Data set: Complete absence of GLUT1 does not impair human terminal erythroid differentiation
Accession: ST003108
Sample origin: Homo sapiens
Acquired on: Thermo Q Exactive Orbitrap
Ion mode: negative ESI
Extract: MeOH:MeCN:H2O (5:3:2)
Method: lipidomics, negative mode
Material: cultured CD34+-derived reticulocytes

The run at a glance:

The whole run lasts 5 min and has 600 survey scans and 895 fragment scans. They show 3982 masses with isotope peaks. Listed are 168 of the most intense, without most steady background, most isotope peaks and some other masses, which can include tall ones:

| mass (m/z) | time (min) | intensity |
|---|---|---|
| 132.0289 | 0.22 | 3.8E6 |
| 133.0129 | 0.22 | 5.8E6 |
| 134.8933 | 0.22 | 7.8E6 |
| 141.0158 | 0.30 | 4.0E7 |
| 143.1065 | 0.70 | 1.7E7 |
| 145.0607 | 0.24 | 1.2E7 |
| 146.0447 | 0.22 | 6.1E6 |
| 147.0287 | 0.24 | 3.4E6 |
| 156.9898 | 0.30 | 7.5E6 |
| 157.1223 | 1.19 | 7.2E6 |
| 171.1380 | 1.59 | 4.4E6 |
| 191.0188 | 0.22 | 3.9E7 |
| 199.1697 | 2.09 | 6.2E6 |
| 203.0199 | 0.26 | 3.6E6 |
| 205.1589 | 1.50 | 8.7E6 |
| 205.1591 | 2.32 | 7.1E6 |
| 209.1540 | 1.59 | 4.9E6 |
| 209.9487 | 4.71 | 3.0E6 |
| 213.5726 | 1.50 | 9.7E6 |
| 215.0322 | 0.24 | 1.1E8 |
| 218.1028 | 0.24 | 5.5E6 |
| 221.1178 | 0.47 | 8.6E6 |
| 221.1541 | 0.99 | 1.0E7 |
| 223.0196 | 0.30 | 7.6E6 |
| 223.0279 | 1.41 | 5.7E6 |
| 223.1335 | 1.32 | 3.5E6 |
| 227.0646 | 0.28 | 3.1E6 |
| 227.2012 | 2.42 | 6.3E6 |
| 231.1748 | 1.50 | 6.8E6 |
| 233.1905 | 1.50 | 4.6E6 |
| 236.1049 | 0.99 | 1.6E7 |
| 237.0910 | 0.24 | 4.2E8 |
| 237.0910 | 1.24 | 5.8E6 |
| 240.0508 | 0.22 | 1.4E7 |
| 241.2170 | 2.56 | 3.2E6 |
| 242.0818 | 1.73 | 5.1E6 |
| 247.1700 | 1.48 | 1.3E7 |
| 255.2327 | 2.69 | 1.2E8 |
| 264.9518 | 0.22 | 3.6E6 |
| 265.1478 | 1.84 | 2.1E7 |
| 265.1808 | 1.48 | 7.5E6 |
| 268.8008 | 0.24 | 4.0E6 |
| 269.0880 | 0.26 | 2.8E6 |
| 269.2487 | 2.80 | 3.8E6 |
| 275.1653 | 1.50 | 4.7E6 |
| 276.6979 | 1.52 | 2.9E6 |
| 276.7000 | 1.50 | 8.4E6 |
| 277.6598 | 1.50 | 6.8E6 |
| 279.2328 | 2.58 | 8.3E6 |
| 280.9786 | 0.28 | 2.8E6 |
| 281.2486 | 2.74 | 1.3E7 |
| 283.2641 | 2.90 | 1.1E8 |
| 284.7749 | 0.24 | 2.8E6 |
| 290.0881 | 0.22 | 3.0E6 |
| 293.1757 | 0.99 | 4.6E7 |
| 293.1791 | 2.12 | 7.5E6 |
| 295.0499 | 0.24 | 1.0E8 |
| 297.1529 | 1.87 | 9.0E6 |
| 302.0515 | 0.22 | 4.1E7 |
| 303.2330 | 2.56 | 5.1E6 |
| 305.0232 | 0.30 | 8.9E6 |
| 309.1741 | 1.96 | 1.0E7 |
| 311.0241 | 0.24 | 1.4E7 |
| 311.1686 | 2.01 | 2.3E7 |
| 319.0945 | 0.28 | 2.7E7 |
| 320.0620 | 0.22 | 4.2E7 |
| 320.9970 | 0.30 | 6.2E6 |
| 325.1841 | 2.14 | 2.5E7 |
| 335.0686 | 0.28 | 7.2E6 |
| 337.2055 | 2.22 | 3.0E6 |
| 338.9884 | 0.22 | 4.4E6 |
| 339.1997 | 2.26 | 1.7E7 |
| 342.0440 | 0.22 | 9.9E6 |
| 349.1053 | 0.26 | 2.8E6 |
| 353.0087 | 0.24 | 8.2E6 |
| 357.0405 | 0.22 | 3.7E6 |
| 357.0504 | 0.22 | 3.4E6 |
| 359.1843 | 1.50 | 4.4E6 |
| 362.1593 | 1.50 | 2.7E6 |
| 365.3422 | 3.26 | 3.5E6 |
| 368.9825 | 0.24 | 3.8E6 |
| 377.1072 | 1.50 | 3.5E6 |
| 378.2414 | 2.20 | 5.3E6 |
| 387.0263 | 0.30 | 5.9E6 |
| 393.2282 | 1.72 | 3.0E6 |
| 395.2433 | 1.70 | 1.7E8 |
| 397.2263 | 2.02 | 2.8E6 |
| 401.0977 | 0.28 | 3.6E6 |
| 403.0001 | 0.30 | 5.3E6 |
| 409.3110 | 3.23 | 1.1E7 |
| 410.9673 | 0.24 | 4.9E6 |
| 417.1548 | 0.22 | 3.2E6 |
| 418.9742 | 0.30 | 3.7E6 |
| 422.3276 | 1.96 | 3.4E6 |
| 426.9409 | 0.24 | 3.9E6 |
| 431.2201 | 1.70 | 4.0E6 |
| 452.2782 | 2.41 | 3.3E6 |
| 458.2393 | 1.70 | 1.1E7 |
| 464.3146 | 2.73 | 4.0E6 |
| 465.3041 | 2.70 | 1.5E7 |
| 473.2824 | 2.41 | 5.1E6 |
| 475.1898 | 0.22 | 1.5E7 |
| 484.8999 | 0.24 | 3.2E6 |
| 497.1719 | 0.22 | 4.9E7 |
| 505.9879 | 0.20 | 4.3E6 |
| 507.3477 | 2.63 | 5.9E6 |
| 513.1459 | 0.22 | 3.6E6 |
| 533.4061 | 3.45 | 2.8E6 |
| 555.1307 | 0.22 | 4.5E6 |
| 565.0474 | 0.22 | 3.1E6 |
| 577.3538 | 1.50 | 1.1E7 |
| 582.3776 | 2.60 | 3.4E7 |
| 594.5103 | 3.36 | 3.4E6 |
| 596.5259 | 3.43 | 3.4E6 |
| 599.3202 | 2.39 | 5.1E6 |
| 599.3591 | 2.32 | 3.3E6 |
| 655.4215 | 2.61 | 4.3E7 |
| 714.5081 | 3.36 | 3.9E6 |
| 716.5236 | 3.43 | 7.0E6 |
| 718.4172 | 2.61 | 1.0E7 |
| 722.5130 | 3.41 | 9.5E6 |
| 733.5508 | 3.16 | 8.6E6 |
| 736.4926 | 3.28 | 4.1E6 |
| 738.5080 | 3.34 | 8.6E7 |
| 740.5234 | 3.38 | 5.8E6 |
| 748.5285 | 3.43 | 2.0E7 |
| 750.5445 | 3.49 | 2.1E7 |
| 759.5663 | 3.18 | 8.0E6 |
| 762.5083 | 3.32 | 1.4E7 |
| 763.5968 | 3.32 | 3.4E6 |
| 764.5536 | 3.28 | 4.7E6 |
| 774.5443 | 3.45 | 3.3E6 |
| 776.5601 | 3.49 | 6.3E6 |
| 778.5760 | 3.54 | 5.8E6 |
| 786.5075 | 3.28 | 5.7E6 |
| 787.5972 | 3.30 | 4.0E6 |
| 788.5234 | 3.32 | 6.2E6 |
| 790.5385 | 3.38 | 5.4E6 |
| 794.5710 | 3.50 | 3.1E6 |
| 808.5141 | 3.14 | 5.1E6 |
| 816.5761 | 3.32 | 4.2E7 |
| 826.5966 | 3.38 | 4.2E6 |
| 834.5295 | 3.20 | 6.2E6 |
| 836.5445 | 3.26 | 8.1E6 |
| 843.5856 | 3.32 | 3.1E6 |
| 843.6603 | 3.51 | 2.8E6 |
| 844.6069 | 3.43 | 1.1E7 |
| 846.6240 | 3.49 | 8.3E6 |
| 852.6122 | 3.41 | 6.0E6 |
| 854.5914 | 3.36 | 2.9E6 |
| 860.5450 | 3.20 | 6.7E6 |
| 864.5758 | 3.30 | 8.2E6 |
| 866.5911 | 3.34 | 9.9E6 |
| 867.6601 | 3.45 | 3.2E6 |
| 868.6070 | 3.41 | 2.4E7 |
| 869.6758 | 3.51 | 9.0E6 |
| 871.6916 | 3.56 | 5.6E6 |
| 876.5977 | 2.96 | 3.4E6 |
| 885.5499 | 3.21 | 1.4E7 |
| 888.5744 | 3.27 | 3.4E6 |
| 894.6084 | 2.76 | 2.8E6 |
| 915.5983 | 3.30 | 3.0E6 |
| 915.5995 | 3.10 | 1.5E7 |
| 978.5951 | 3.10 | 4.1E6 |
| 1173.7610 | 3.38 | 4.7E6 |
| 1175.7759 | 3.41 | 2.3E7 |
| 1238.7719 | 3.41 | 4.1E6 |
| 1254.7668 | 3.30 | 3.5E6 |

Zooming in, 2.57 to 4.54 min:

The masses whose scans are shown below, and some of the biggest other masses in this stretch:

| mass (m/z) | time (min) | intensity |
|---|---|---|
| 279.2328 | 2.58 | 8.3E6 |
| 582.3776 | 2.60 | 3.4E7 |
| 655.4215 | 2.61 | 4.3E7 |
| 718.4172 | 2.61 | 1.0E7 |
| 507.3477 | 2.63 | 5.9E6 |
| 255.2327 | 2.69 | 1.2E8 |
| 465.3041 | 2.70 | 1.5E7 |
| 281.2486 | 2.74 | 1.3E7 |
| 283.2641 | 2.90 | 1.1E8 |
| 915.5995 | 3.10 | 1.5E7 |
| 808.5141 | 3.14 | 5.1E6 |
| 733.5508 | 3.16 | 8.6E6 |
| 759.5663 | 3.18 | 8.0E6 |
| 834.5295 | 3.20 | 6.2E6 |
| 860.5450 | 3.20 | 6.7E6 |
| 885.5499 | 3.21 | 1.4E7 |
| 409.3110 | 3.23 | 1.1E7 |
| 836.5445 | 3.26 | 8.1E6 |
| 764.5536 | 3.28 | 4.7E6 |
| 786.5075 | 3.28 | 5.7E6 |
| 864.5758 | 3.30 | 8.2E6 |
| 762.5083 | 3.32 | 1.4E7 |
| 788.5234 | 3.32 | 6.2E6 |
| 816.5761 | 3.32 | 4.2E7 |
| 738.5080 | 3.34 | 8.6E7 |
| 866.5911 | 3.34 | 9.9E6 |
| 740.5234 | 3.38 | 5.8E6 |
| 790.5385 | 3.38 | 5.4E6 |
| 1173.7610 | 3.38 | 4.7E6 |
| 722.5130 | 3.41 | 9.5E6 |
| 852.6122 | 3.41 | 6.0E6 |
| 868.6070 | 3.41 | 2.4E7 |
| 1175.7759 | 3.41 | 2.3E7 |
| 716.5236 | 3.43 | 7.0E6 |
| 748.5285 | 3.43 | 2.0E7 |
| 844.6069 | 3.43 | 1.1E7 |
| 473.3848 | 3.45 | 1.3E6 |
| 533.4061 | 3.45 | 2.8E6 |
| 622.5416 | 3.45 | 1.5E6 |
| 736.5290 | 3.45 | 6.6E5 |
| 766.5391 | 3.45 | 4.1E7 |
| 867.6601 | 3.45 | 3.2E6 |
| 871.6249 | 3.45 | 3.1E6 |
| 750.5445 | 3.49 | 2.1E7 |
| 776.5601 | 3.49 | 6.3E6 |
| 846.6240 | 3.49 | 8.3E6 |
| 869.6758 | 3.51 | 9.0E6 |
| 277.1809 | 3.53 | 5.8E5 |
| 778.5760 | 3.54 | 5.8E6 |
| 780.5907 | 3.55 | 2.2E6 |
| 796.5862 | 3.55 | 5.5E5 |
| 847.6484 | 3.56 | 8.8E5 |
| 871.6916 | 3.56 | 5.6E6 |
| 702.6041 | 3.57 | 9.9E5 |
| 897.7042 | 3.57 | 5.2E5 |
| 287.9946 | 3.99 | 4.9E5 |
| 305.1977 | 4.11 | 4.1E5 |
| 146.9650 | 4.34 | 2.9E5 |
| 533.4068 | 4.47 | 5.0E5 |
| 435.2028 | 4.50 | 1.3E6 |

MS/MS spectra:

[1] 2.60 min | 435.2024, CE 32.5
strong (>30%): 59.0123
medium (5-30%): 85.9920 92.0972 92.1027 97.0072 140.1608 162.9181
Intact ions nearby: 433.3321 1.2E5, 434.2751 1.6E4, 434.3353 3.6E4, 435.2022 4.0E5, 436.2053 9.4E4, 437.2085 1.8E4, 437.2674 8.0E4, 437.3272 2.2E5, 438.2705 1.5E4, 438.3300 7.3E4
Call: Ion formula probably C23H31O8-. Some main peaks are unassigned, so the spectrum may be mixed.

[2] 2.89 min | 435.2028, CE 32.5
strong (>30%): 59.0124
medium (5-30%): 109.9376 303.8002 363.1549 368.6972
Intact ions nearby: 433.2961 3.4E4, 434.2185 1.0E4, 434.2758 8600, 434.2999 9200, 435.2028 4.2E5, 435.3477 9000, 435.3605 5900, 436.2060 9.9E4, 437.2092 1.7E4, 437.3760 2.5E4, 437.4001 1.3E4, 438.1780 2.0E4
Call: Ion formula probably C23H31O8-.

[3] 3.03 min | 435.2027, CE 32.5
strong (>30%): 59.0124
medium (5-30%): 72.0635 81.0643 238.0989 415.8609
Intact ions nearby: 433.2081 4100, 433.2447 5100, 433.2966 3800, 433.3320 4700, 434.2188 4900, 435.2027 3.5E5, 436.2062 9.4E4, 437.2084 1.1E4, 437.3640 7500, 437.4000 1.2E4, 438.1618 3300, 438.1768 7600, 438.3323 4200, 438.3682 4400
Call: The ion is C23H31O8-. This scan alone may not settle the call.

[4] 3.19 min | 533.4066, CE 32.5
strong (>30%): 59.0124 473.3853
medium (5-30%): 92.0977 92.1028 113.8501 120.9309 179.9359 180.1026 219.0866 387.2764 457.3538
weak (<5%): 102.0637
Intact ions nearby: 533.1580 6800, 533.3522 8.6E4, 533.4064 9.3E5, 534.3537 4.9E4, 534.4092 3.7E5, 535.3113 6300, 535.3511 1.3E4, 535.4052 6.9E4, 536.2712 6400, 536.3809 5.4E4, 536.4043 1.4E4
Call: Formula candidates: C30H53N4O4-, score 0.10.

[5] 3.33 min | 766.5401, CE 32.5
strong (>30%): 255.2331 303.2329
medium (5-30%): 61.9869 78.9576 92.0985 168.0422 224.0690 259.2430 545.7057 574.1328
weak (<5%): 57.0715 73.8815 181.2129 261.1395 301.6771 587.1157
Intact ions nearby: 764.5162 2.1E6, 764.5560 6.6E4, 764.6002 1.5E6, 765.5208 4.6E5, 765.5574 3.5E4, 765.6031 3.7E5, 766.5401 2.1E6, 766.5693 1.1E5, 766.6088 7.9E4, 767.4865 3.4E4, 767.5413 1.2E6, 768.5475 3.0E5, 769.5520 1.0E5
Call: The ion is C43H77NO8P-.

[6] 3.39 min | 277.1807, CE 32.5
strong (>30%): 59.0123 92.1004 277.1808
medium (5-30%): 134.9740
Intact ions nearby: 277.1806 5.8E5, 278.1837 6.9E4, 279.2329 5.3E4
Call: Ion formula probably C17H25O3-.

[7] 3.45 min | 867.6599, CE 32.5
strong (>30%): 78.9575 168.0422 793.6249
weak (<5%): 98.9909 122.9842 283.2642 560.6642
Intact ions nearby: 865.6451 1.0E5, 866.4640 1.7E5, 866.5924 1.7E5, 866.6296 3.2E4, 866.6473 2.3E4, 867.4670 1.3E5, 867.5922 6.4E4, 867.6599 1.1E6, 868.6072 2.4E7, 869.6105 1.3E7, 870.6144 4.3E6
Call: The ion is C49H92N2O8P-.

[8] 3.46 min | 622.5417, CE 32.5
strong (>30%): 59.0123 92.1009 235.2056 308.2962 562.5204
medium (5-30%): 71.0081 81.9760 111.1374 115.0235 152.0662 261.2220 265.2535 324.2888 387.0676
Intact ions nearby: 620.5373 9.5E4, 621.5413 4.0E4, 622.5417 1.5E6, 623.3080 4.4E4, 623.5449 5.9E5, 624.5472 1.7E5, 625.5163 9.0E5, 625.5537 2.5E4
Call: The ion is C38H72NO5-.

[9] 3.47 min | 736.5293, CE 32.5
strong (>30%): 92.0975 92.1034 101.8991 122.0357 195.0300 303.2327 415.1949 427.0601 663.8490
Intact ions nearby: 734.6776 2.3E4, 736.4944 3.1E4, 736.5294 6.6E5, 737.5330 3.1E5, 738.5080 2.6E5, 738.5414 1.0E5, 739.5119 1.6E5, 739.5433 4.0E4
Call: Tentatively the lipid PC O-34:5 (C42H76NO7P, [M-H]-). Some main peaks are unassigned, so the spectrum may be mixed.

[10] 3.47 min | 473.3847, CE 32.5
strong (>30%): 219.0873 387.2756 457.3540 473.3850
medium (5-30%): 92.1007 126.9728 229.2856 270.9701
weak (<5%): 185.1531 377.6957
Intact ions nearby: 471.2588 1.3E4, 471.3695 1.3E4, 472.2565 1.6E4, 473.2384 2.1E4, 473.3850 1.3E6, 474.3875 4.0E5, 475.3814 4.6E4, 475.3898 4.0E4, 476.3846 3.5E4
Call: Formula candidates: C28H49N4O2-, score 0.11.

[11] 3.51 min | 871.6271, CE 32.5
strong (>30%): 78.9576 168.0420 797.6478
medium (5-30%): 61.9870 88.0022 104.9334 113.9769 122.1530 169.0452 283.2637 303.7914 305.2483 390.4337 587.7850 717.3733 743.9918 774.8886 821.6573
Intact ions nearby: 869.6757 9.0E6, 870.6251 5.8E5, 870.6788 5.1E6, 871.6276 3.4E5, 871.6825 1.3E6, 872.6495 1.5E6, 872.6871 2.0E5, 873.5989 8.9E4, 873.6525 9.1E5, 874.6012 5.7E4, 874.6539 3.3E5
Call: The ion is C48H89NO10P-. What was isolated is the M+1 isotope of that ion. The spectrum may be mixed.

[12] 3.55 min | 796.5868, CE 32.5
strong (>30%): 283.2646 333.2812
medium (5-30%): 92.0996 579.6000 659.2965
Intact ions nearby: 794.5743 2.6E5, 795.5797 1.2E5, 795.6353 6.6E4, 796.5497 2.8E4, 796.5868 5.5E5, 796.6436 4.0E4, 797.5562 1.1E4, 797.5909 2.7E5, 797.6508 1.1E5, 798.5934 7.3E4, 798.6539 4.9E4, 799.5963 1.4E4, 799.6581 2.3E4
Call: Ion formula probably C45H83NO8P-.

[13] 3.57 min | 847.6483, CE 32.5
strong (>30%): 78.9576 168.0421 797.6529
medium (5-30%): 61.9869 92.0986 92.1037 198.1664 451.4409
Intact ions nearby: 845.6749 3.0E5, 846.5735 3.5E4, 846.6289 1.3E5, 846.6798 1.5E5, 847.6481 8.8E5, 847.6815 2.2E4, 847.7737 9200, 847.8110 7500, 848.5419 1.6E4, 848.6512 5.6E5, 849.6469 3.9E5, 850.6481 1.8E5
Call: Ion formula probably C47H93ClN2O6P-.

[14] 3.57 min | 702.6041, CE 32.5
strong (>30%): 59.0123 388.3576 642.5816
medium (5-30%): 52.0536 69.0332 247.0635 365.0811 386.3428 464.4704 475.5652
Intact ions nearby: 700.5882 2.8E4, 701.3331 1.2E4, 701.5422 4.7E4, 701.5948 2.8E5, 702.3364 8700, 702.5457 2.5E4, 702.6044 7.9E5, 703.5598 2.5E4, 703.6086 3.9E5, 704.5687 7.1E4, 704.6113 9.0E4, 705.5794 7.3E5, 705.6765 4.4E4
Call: Ion formula probably C44H80NO5-.

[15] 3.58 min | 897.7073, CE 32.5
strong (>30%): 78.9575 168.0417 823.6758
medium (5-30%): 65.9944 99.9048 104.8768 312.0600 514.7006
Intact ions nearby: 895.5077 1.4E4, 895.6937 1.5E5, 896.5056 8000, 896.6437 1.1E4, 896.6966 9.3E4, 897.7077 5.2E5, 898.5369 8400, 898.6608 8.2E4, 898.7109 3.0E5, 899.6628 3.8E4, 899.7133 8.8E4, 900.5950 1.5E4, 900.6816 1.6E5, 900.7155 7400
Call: Likely the lipid SM 44:3;O2 (C49H95N2O6P, [M+CH3COO]-).

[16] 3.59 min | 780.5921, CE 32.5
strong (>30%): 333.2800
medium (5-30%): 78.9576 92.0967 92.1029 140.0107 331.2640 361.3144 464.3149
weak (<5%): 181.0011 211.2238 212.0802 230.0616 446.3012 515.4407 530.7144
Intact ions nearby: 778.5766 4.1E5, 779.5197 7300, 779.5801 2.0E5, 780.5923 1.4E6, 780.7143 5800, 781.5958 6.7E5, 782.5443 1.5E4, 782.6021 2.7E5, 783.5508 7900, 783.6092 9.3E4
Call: The ion is C45H83NO7P-. This scan alone may not settle the call.

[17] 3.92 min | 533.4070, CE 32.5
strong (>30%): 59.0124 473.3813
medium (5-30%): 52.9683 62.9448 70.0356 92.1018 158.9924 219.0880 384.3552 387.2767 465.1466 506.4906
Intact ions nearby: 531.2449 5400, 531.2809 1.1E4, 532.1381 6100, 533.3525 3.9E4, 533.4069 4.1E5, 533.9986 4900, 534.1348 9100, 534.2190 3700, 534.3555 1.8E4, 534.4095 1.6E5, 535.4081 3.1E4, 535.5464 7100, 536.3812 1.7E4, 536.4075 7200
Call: Ion formula probably C30H53N4O4-. This scan alone may not settle the call. Some main peaks are unassigned, so the spectrum may be mixed.

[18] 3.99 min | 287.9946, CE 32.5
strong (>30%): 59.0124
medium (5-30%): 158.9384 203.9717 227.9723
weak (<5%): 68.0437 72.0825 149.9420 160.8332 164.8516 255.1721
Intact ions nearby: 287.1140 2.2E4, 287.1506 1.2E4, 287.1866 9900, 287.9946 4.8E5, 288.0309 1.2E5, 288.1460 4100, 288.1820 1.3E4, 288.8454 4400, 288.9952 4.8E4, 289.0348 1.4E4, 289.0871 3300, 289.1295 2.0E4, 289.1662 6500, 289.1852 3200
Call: Formula candidates: C8H8N3O5P2-, score 0.15. Losses from the precursor: C2H4O2 to 227.9723.

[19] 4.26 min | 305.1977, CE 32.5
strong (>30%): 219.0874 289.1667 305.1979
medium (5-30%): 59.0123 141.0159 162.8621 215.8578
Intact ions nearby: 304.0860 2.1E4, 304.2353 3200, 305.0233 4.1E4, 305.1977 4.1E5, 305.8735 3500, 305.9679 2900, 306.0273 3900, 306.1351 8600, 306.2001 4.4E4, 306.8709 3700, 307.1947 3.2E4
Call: Formula candidates: C16H25N4O2-, score 0.20.

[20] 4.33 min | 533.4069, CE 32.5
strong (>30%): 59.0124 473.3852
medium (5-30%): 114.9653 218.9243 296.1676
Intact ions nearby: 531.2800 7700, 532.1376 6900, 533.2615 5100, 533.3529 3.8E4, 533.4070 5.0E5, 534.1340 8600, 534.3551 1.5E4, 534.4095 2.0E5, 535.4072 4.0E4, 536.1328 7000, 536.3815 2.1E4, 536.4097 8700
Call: Formula candidates: C30H53N4O4-, score 0.11. Losses from the precursor: C2H4O2 to 473.3852.

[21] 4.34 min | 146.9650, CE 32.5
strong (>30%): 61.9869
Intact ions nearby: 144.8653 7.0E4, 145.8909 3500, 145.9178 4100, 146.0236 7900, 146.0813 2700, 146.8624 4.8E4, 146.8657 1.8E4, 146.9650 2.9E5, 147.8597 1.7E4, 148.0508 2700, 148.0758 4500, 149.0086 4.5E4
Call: Likely inorganic or metal-containing ion. (p = 0.65)

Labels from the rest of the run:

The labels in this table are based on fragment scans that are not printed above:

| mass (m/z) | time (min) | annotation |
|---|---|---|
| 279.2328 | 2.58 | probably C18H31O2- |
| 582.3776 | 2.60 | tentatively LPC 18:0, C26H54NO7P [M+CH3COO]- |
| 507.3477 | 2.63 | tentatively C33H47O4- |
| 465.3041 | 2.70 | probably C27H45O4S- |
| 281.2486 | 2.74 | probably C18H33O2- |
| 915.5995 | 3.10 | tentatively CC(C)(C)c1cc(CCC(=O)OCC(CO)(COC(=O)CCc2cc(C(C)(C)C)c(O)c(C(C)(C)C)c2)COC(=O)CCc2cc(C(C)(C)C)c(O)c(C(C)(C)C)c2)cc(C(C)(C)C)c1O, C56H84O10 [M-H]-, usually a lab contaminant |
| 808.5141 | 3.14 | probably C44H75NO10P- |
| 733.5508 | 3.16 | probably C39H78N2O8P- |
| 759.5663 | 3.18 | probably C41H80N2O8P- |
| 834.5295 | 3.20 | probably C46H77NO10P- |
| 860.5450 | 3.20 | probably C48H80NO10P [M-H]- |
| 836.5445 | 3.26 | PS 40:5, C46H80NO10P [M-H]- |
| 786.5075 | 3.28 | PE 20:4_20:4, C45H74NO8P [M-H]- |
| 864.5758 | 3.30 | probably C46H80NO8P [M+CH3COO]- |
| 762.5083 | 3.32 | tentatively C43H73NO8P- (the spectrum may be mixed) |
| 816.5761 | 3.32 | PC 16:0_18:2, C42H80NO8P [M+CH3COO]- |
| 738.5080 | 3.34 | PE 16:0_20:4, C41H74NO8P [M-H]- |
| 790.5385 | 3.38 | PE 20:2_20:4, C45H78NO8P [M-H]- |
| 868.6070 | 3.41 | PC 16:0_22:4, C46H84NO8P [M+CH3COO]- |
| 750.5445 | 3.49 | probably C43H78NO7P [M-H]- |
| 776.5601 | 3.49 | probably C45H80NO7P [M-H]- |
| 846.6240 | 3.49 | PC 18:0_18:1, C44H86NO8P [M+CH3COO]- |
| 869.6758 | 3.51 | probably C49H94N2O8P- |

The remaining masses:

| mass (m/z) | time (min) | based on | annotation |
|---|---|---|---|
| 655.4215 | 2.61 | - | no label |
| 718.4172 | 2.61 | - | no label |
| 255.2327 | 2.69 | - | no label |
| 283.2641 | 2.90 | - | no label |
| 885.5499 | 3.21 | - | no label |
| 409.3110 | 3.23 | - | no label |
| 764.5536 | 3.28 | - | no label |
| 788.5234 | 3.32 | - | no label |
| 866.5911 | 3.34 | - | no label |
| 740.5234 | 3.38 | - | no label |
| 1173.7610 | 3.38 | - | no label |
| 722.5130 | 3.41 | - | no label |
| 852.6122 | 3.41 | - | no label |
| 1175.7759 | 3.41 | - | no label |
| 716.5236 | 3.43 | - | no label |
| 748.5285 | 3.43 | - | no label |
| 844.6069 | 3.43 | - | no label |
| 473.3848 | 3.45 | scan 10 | no label |
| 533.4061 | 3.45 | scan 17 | tentatively C30H53N4O4- (the spectrum may be mixed) |
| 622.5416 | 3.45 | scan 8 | probably C38H72NO5- |
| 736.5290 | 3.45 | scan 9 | tentatively PC O-34:5, C42H76NO7P [M-H]- (the spectrum may be mixed) |
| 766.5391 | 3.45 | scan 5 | probably C43H77NO8P- |
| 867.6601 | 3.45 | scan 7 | probably C49H92N2O8P- |
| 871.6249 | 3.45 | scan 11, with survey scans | probably an isotope peak of 870.6141 |
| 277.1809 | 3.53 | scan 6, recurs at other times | tentatively C17H25O3- (perhaps background, or a peak's tail) |
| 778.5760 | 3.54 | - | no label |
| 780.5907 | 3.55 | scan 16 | probably C45H83NO7P- |
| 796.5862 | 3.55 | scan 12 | tentatively C45H83NO8P- |
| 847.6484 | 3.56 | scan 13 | tentatively C47H93ClN2O6P- |
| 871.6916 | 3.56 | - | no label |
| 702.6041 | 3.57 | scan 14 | tentatively C44H80NO5- |
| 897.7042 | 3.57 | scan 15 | likely SM 44:3;O2, C49H95N2O6P [M+CH3COO]- |
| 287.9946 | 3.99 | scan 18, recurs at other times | no label (perhaps background, or a peak's tail) |
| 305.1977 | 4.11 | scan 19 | no label |
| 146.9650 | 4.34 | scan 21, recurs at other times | probably an inorganic or metal-containing ion (perhaps background, or a peak's tail) |
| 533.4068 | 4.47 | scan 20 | no label |
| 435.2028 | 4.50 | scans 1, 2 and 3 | tentatively C23H31O8- (the spectrum may be mixed) |